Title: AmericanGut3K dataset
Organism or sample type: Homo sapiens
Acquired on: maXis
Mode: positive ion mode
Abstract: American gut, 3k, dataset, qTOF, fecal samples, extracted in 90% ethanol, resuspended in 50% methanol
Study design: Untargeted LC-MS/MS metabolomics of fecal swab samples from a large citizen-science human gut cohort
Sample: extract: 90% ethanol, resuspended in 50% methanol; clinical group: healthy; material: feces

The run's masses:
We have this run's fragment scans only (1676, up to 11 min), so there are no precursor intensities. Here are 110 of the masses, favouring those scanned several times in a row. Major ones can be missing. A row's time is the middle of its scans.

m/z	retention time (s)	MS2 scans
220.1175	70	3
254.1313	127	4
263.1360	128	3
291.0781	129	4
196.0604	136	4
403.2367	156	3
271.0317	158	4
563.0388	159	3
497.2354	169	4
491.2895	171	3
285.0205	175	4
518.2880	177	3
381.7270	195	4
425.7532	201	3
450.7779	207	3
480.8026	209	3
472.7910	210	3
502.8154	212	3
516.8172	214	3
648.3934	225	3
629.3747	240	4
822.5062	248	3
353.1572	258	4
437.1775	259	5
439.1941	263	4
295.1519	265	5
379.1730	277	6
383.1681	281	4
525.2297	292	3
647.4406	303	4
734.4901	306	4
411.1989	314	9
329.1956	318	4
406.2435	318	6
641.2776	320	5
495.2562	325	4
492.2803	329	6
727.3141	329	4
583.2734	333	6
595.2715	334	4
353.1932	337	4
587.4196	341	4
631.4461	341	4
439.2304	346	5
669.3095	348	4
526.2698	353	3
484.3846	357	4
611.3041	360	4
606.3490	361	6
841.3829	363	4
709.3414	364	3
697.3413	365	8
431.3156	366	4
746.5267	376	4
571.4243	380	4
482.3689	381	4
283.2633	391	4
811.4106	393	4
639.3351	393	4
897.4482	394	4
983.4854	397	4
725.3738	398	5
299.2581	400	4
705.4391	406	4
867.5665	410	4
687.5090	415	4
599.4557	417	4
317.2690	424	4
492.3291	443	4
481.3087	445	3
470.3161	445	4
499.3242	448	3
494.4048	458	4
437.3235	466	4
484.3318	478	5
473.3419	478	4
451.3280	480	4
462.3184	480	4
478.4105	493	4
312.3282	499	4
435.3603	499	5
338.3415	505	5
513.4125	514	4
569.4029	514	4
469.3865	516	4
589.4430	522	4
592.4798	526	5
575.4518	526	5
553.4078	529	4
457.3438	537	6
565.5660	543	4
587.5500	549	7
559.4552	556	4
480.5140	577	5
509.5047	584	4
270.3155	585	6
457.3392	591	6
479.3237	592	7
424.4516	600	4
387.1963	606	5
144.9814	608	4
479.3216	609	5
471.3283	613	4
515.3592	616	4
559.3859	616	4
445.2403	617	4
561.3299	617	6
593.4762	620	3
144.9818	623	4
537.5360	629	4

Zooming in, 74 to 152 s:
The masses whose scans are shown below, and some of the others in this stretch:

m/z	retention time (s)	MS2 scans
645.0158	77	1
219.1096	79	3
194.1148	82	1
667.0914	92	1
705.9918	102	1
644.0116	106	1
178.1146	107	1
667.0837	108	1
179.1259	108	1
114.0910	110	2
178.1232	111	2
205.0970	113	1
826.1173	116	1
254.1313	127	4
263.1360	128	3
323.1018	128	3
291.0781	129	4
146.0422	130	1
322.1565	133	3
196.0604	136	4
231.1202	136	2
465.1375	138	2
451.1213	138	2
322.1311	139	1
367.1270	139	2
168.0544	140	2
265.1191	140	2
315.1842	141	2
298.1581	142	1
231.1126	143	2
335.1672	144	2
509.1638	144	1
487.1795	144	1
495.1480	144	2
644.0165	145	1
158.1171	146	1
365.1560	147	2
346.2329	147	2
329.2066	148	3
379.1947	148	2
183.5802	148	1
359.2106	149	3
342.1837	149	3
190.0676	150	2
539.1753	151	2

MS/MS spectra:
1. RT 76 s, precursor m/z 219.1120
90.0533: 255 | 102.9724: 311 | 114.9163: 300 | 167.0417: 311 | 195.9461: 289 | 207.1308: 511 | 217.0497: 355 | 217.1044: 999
Ion formula probably C12H15N2O2+. A better scan would help confirm this.

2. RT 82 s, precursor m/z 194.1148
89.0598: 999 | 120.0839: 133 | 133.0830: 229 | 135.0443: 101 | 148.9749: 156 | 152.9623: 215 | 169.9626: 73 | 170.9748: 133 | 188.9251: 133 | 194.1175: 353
Ion formula probably C9H17NNaO2+. This ion alone may not settle the call.

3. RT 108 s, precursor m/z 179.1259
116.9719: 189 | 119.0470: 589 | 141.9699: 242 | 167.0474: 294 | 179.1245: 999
Ion formula probably C11H16NO+. The selected precursor is its M+1 isotope peak.

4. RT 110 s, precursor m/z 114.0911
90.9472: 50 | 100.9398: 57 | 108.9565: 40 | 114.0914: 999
Composition C6H12NO+; not identified further. A better scan would help confirm this.

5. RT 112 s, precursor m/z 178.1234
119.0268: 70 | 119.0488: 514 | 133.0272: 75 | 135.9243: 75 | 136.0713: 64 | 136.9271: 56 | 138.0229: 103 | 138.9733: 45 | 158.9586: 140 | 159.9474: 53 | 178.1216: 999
Composition C11H16NO+; not identified further. A better scan would help confirm this.

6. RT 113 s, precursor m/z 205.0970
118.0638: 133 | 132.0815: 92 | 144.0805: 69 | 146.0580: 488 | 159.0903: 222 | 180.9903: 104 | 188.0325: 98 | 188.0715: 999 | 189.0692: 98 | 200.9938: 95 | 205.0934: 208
Composition C11H13N2O2+; not identified further. A better scan would help confirm this.

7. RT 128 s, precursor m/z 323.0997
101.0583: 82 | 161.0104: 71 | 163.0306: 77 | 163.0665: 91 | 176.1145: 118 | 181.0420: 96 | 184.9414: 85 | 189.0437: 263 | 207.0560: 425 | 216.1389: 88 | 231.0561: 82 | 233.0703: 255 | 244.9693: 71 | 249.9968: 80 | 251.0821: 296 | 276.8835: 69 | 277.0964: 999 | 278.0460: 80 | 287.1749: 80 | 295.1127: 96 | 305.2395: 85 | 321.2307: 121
Ion formula probably C11H20N2O7P+. A better scan would help confirm this.

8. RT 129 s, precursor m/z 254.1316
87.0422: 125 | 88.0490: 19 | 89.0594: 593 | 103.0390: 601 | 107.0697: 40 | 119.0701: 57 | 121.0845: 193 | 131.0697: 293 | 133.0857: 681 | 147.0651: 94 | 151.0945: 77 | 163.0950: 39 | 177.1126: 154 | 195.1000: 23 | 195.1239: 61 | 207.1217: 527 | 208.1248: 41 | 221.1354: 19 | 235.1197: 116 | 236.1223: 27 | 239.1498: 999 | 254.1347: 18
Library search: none. No formula scored well.

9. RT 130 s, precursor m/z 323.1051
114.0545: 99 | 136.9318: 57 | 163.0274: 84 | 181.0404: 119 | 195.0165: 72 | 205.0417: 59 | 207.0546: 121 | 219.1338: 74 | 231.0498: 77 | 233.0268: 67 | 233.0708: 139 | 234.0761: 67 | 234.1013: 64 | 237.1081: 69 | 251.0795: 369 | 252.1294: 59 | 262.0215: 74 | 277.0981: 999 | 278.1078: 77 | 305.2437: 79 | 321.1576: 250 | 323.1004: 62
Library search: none. No formula scored well. Losses from the precursor: CH2O2 to 277.0981. Small ions: 114.0545 C5H8NO2+.

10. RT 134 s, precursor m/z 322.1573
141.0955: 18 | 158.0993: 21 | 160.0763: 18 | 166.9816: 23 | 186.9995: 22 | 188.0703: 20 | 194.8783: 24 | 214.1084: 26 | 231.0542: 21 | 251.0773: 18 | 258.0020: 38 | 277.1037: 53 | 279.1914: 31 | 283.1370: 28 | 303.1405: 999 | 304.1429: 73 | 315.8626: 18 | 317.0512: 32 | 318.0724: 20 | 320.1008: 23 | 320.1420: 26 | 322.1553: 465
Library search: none. Ranked ion formulas (unconfirmed): C16H24N3O2S+ 0.32.

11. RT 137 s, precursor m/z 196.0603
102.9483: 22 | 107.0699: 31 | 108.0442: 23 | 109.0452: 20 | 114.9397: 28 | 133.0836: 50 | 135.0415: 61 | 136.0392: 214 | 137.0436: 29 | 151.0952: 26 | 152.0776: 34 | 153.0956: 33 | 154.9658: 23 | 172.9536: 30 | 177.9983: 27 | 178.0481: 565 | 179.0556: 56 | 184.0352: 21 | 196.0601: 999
Composition C9H10NO4+; not identified further. A better scan would help confirm this.

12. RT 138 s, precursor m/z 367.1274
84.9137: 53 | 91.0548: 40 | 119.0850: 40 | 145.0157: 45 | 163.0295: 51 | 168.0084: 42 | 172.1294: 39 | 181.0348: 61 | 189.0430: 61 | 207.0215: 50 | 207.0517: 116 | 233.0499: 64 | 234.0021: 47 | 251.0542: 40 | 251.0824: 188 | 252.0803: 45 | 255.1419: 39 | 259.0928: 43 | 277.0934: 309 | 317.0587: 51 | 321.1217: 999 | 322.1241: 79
Ion formula probably C20H19N2O5+. A better scan would help confirm this.
Annotated peaks: m/z 321.1217 C19H17N2O3+ (loss of CH2O2) | m/z 277.0934 C14H15NO5+• | m/z 252.0803 C19H10N+ | m/z 251.0824 C15H11N2O2+ | m/z 207.0517 C10H9NO4+• | m/z 119.0850 C9H11+ | m/z 91.0548 C7H7+

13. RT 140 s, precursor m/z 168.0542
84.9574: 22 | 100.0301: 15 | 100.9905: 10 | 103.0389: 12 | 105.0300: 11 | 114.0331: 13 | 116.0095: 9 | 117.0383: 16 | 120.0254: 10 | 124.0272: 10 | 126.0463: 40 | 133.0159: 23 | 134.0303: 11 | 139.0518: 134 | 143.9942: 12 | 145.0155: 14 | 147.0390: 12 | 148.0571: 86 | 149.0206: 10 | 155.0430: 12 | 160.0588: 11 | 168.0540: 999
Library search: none. No formula scored well. Losses from the precursor: H2O + NH3 to 133.0159.

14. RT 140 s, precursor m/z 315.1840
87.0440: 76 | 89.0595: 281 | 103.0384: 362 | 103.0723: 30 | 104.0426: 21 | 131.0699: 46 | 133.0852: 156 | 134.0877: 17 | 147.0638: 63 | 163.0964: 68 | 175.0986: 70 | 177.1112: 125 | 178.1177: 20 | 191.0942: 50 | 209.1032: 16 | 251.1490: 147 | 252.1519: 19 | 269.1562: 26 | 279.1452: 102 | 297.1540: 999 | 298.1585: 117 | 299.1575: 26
Likely magnesium adduct ion: MgC15H31O3S+.

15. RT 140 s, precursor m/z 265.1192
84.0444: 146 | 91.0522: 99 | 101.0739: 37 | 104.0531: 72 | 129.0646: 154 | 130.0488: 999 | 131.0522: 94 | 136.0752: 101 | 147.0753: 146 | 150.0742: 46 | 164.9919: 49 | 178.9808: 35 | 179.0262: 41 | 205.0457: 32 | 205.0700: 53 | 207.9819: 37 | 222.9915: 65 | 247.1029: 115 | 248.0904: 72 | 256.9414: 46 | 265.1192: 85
Ion formula probably C13H17N2O4+. A better scan would help confirm this.
Annotated peaks: m/z 265.1192 C13H17N2O4+ (precursor) | m/z 248.0904 C13H14NO4+ (loss of NH3) | m/z 147.0753 C5H11N2O3+ | m/z 136.0752 C8H10NO+ | m/z 130.0488 C5H8NO3+ | m/z 129.0646 C5H9N2O2+ | m/z 84.0444 C4H6NO+

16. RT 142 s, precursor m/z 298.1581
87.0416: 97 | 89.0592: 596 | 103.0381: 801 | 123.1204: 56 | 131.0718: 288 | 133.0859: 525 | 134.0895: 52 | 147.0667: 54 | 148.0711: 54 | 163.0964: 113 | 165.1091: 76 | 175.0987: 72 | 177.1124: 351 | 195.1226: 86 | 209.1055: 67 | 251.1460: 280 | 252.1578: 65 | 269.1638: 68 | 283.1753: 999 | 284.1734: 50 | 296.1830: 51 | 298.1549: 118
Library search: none. No formula scored well. Small ions: 103.0381 C4H7O3+, 89.0592 C4H9O2+. Often a marker: 89.0592 (polyethylene glycol unit); isomers are possible.

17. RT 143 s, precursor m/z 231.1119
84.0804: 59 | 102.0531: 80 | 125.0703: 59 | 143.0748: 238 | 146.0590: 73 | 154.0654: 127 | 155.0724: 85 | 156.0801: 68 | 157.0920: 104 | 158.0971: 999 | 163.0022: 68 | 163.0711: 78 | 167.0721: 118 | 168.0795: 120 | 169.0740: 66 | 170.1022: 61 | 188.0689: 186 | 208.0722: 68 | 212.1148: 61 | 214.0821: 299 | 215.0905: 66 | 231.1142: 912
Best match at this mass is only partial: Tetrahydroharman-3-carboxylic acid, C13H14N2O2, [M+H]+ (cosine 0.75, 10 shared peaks). Ranked ion formulas (unconfirmed): C13H15N2O2+ 0.91. If right, neutral C13H14N2O2, [M+H]+. If C13H15N2O2+: assigned ions: 168.0795 C12H10N+, 158.0971 C11H12N+, 156.0801 C11H10N+, 154.0654 C11H8N+, 146.0590 C9H8NO+, 125.0703 C6H9N2O+, 84.0804 C5H10N+.

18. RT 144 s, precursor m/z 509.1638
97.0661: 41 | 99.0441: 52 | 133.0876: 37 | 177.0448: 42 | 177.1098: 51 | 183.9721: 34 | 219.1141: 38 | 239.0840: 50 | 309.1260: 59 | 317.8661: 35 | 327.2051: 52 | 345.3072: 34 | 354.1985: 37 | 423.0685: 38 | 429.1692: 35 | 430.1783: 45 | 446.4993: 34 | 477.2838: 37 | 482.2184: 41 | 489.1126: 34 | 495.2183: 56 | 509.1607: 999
Ion formula probably C22H30NaO12+. A better scan would help confirm this.

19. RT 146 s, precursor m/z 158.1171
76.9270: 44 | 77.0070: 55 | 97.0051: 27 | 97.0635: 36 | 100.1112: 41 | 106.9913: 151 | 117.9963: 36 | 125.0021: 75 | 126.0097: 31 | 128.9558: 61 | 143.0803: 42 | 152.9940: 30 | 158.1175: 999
Ion formula probably C8H16NO2+. A better scan would help confirm this.

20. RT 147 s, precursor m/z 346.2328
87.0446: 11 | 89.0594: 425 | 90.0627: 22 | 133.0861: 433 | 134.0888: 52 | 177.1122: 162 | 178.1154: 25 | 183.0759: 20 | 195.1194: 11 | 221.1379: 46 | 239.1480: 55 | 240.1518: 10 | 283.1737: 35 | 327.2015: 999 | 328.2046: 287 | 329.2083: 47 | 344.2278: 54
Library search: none. No formula scored well. Small ions: 89.0594 C4H9O2+. Often a marker: 89.0594 (polyethylene glycol unit); isomers are possible.

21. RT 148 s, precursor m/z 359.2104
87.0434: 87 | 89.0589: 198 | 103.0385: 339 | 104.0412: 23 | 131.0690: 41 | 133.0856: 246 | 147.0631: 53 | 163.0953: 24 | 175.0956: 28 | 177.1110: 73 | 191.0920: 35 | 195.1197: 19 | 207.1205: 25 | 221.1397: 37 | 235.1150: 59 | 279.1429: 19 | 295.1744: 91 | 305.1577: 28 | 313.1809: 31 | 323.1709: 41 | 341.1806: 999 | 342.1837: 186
Likely magnesium adduct ion: MgC17H35O4S+.

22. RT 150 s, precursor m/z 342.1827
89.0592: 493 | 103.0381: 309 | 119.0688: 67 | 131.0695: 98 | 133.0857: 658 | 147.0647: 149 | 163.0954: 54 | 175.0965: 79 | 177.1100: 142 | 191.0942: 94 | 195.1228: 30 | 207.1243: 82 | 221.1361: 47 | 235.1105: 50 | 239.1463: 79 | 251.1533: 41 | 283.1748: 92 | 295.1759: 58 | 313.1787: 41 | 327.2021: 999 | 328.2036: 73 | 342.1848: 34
Likely magnesium adduct ion: MgC18H28N3S+.

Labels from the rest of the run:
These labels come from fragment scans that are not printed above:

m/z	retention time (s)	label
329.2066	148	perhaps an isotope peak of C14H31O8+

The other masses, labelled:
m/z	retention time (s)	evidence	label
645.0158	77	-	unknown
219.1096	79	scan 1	tentatively C12H15N2O2+
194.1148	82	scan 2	tentatively C9H17NNaO2+
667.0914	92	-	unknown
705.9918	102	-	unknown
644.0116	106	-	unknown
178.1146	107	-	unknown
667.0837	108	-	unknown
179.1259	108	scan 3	perhaps an isotope peak of C11H16NO+
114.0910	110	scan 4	probably C6H12NO+
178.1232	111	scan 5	probably C11H16NO+
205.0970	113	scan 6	probably C11H13N2O2+
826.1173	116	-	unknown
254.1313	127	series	probably a PEG-type polymer or detergent, one of a series with steps of C2H4O
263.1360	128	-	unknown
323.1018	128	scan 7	tentatively C11H20N2O7P+
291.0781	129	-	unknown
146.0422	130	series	probably a PEG-type polymer or detergent, one of a series with steps of C2H4O
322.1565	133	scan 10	unknown
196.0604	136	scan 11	probably C9H10NO4+
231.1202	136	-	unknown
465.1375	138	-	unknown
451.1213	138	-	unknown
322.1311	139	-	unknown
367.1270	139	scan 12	tentatively C20H19N2O5+
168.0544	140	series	probably a PEG-type polymer or detergent, one of a series with steps of C2H4O
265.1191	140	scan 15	tentatively C13H17N2O4+
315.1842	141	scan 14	probably a magnesium adduct ion, in a PEG-type series, so probably a contaminant
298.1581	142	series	probably a PEG-type polymer or detergent, one of a series with steps of C2H4O
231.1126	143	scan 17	unknown
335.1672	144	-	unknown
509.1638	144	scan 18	tentatively C22H30NaO12+
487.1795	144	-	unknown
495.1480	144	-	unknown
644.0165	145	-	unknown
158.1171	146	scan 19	tentatively C8H16NO2+
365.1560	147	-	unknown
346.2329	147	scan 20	unknown
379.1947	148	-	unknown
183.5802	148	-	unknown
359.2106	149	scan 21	probably a magnesium adduct ion, in a PEG-type series, so probably a contaminant
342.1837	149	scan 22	probably a magnesium adduct ion, in a PEG-type series, so probably a contaminant
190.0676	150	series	probably a PEG-type polymer or detergent, one of a series with steps of C2H4O
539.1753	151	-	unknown